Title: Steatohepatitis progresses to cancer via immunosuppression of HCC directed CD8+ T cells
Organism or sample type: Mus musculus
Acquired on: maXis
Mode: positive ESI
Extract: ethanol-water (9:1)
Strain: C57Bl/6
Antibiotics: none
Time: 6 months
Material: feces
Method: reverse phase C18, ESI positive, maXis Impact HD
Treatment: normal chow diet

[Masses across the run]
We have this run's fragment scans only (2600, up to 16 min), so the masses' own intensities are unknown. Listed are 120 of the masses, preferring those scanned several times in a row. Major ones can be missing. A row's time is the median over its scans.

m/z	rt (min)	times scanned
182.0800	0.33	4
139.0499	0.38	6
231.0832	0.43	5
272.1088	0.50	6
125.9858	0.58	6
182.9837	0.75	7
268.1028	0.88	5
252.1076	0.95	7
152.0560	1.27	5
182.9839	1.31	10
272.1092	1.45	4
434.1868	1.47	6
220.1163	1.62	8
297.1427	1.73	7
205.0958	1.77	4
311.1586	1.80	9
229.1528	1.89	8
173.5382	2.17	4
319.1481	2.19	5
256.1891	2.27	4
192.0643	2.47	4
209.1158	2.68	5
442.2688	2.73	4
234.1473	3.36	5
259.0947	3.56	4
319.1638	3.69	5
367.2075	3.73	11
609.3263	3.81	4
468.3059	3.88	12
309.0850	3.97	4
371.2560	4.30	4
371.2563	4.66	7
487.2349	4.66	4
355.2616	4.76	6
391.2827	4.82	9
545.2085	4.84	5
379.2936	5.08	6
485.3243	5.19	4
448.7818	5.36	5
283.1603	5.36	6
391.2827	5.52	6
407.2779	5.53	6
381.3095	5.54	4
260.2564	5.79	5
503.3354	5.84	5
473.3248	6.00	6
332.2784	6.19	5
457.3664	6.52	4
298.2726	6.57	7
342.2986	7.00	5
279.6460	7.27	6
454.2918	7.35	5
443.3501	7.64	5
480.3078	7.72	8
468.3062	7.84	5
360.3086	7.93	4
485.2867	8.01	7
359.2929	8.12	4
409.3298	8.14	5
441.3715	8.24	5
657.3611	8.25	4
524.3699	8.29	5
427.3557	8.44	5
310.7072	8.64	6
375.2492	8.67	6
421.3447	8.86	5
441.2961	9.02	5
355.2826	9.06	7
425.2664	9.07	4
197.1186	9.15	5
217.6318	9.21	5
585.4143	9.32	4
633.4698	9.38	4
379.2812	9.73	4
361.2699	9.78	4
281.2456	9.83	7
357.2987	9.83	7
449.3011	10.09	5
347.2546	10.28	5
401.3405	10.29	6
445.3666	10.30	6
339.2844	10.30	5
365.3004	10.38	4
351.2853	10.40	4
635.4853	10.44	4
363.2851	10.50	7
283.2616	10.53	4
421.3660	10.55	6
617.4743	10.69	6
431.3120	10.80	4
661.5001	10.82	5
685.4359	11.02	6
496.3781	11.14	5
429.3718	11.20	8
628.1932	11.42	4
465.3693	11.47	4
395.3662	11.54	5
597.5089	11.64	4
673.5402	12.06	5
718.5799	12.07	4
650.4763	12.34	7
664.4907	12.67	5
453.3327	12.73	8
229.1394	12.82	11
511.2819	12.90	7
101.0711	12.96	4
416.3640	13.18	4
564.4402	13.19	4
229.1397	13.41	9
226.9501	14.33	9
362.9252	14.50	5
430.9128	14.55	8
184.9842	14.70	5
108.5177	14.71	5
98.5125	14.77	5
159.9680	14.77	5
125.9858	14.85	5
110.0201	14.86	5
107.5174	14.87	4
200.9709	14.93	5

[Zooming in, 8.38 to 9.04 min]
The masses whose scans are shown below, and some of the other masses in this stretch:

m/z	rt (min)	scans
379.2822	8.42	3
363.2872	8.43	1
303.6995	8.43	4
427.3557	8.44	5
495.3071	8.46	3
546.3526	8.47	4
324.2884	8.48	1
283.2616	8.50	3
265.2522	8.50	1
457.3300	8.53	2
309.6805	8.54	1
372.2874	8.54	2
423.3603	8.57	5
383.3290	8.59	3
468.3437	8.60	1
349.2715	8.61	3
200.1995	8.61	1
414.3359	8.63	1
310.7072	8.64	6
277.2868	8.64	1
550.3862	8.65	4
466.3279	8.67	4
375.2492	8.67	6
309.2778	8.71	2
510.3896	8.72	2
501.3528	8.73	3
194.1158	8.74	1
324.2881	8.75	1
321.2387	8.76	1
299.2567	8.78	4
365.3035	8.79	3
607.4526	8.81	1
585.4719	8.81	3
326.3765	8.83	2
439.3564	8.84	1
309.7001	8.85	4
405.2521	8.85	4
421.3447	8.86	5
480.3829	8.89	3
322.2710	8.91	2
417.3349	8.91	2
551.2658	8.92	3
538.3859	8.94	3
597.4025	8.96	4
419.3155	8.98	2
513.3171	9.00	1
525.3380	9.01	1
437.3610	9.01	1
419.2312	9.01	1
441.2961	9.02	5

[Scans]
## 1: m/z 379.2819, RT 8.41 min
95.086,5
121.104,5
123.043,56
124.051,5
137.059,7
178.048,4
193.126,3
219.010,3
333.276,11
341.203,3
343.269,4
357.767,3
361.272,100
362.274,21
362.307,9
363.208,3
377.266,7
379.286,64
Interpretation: Ion C23H39O4+, likely [M+H]+ of C23H38O4; structure open.
Peak assignments:
95.086 C7H11+
123.043 C7H7O2+
137.059 C8H9O2+
333.276 C22H37O2+
361.272 C23H37O3+
379.286 precursor
Chance of each structure for C23H38O4 [M+H]+:
17-(3,5-dihydroxyphenyl)heptadecanoic acid, O=C(O)CCCCCCCCCCCCCCCCc1cc(O)cc(O)c1 (in silico) (10%)
something else (90%)

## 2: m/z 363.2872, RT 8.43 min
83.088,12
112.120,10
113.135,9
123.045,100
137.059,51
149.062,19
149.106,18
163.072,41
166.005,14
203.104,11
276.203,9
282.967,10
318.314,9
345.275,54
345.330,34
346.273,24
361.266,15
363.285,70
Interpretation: Tentative composition C23H39O3+.
Peak assignments:
123.045 C7H7O2+
137.059 C8H9O2+
345.275 C23H37O2+
363.285 precursor
Chance of each structure for C23H38O3 [M+H]+:
Hansfordiol E, CC(O)CCCCCCC=CCCCCCCCc1cc(O)cc(O)c1 (4%)
5-[(Z,11S)-11-hydroxyheptadec-8-enyl]benzene-1,3-diol, CCCCCCC(O)CC=CCCCCCCCc1cc(O)cc(O)c1 (4%)
OCCCCCC=CCCCCCCCCCCc1cc(O)cc(O)c1 (in silico) (4%)
5-[(E)-10-hydroxyheptadec-12-enyl]benzene-1,3-diol, CCCCC=CCC(O)CCCCCCCCCc1cc(O)cc(O)c1 (3%)
something else (85%)

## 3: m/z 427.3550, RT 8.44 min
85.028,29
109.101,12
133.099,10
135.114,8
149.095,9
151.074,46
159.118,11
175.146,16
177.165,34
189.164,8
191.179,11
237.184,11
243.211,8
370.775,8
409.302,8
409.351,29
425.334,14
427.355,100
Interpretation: Tentative composition C29H47O2+.
Peak assignments:
85.028 C4H5O2+
109.101 C8H13+
149.095 C10H13O+
151.074 C9H11O2+
177.165 C13H21+
189.164 C14H21+
191.179 C14H23+
237.184 C15H25O2+
243.211 C18H27+
427.355 precursor
Chance of each structure for C29H46O2 [M+H]+:
CC(C)=CCCC(C)C1CCC2C3=C(CCC21C)C1(C)CCC(O)C(C)(C=O)C1CC3 (11%)
CC1C(O)CCC2(C)C1CCC1(C)C2CC=C2C3CC(C)(C)CCC3(C=O)CCC21C (7%)
CC1(C)CCC2(O)CCC3(C)C(=CCC4C5(C)CCC(=O)C(C)(C)C5CCC43C)C2C1 (6%)
something else (76%)

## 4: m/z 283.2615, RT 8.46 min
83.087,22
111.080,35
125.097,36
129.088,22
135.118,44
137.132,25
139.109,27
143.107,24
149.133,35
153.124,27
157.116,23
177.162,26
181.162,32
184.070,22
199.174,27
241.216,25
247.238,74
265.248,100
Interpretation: Composition C18H35O2+; not identified further.

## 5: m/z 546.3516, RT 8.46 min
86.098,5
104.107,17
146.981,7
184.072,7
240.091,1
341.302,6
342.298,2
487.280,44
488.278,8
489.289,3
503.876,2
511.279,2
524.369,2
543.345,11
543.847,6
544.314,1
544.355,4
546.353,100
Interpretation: Tentatively the lipid LPC 18:0 (C26H54NO7P, [M+Na]+).
Peak assignments:
104.107 C5H14NO+
146.981 C2H5NaO4P+
341.302 C21H41O3+
487.280 C23H45NaO7P+
546.353 precursor

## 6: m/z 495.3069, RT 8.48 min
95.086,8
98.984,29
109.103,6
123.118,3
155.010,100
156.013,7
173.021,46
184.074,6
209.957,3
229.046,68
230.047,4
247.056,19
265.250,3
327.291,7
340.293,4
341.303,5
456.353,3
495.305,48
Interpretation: Probably LPG O-18:2, C24H47O8P, as [M+H]+.
Peak assignments:
95.086 C7H11+
98.984 H4O4P+
155.010 C3H8O5P+
173.021 C3H10O6P+
229.046 C6H14O7P+
247.056 C6H16O8P+
341.303 C21H41O3+

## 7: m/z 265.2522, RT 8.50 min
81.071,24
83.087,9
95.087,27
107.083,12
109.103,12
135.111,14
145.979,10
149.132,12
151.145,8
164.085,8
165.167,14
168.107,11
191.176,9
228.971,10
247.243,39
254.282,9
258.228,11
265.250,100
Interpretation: Composition C18H33O+; not identified further.

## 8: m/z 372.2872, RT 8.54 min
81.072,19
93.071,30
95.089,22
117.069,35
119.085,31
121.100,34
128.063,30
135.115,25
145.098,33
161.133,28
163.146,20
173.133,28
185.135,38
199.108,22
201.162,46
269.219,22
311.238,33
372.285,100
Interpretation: Tentative composition C24H38NO2+.
Peak assignments:
93.071 C7H9+
117.069 C9H9+
119.085 C9H11+
121.100 C9H13+
135.115 C10H15+
161.133 C12H17+
163.146 C12H19+
173.133 C13H17+
201.162 C15H21+
311.238 C22H31O+
372.285 precursor

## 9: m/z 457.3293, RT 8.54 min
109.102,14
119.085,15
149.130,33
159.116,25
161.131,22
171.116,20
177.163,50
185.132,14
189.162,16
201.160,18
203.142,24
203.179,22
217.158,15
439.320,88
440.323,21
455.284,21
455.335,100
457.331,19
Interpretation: Composition C29H45O4+; not identified further.
Peak assignments:
109.102 C8H13+
119.085 C9H11+
159.116 C12H15+
161.131 C12H17+
171.116 C13H15+
177.163 C13H21+
185.132 C14H17+
189.162 C14H21+
203.142 C14H19O+
203.179 C15H23+
217.158 C15H21O+
439.320 C29H43O3+
457.331 precursor
Chance of each structure for C29H44O4 [M+H]+:
CC(C)=CCCC1=C2C(CC3(C)C2CC(O)C2C4(C)CCC(O)C(C)C4CCC23C)OC1=O (10%)
CC1C(O)CCC2(C)C1CCC1(C)C2C(=O)C=C2C3CC(C)(C(=O)O)CCC3(C)CCC21C (7%)
something else (83%)

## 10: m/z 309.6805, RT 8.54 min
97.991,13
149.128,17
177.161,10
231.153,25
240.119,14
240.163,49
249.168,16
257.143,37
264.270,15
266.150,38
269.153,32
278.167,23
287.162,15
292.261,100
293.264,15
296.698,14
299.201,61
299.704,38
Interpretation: No annotation.

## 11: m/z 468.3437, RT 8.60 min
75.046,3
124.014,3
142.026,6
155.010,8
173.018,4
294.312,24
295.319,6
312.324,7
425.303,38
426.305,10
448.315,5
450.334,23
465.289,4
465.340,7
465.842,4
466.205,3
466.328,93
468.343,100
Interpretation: Composition C23H51NO6P+; not identified further.

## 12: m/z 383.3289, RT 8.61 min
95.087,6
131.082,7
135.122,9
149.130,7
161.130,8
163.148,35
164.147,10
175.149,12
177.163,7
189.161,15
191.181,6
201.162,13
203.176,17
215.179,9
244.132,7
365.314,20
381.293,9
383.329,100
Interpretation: Tentative composition C27H43O+.

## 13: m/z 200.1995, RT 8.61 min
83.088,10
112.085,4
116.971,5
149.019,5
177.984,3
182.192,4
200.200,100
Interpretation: Tentative composition C12H26NO+. This scan alone may not settle the call.

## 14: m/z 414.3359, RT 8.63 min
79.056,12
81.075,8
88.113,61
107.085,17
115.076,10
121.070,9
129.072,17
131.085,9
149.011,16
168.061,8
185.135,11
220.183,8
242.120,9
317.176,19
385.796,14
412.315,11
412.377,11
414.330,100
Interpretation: By mass alone: 115.076 C6H11O2+, 107.085 C8H11+, 88.113 C5H14N+.

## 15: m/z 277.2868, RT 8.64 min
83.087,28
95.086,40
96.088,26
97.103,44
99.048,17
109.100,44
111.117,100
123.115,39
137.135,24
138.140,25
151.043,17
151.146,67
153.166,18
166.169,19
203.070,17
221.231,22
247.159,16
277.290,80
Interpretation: Tentative composition C20H37+. This scan alone may not settle the call.

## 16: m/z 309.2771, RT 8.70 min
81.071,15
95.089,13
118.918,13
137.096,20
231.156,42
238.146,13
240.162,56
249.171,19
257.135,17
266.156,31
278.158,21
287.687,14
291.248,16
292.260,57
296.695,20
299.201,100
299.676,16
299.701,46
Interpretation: Tentative composition C20H37O2+. This scan alone may not settle the call. Some main peaks are unassigned, so the spectrum may be mixed.

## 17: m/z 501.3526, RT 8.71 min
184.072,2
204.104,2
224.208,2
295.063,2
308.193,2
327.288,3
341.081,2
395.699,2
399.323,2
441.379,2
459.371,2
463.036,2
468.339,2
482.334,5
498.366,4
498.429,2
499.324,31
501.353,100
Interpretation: Tentative composition C29H50NaO5+. This ion alone may not settle the call.

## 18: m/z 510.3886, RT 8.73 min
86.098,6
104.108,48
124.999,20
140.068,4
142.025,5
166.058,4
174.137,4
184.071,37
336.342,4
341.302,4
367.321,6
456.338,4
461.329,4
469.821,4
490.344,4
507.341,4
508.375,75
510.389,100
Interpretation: Composition C26H57NO6P+; not identified further.
Peak assignments:
104.108 C5H14NO+
124.999 C2H6O4P+
142.025 C2H9NO4P+
184.071 C5H15NO4P+
341.302 C21H41O3+
367.321 C23H43O3+
510.389 precursor

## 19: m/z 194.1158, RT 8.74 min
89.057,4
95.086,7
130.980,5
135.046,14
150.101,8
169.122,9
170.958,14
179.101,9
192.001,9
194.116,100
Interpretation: Tentative composition C11H16NO2+. This scan alone may not settle the call.

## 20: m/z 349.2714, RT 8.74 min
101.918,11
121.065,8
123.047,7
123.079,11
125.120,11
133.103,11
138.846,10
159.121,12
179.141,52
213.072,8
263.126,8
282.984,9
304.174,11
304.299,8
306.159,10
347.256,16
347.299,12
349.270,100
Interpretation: Tentative composition C22H37O3+.

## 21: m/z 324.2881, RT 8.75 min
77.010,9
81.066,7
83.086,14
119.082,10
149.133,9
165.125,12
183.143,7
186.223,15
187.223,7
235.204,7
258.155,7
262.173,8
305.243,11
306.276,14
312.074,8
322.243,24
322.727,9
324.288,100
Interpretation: Tentative composition C20H38NO2+.

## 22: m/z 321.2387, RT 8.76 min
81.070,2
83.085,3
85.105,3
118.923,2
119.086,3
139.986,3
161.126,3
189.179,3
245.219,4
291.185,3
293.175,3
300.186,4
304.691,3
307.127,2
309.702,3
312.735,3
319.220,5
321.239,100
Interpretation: Tentative composition C20H33O3+. This scan alone may not settle the call.

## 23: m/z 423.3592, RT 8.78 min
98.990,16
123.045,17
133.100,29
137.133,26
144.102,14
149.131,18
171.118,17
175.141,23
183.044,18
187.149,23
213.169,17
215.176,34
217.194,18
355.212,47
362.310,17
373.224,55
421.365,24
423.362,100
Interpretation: By mass alone: 144.102 C7H14NO2+, 137.133 C10H17+, 123.045 C7H7O2+.

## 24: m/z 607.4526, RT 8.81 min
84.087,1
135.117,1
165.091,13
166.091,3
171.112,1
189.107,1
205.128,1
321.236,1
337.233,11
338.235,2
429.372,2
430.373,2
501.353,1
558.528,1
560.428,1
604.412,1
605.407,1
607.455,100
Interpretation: Tentative composition C34H64NaO7+.
Peak assignments:
135.117 C10H15+
165.091 C10H13O2+
429.372 C27H50NaO2+
607.455 precursor

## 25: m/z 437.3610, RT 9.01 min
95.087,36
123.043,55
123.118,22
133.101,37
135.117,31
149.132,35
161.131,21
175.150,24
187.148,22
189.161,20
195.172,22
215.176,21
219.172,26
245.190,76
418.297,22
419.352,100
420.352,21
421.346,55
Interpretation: Tentative composition C27H49O4+.

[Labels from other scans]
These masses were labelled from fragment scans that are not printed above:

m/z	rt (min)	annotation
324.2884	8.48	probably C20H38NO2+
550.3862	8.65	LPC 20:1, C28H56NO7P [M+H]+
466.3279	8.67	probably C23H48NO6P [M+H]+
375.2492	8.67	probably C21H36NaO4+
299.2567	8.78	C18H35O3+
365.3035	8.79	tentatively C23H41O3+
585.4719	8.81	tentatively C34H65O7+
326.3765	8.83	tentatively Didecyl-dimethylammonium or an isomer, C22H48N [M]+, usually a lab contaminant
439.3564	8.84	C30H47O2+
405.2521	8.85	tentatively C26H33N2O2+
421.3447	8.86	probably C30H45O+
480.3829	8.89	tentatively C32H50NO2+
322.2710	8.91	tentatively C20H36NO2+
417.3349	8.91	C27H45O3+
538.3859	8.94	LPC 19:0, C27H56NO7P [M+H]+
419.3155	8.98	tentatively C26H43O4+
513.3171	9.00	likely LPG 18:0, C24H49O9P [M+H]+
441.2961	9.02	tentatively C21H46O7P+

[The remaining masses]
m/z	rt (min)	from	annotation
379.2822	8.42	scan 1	probably C23H38O4 [M+H]+
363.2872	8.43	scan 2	tentatively C23H39O3+
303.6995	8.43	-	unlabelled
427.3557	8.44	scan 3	tentatively C29H47O2+
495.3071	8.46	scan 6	likely LPG O-18:2, C24H47O8P [M+H]+
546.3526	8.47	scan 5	tentatively LPC 18:0, C26H54NO7P [M+Na]+
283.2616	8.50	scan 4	probably C18H35O2+
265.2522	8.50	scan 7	probably C18H33O+
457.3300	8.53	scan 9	C29H45O4+
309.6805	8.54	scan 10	unlabelled
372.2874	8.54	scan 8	tentatively C24H38NO2+
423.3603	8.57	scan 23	unlabelled
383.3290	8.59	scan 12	tentatively C27H43O+
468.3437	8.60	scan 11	probably C23H51NO6P+
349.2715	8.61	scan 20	tentatively C22H37O3+
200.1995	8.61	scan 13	tentatively C12H26NO+
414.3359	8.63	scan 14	unlabelled
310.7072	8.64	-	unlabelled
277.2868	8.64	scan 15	tentatively C20H37+
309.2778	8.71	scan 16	tentatively C20H37O2+ (the spectrum may be mixed)
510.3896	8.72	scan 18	C26H57NO6P+
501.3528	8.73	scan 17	tentatively C29H50NaO5+
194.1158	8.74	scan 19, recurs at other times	tentatively C11H16NO2+ (perhaps background, or a peak's tail)
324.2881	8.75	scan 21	tentatively C20H38NO2+
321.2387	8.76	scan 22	tentatively C20H33O3+
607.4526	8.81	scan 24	tentatively C34H64NaO7+
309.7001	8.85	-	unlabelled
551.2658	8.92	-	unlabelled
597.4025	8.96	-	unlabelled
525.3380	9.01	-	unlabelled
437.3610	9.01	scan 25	tentatively C27H49O4+
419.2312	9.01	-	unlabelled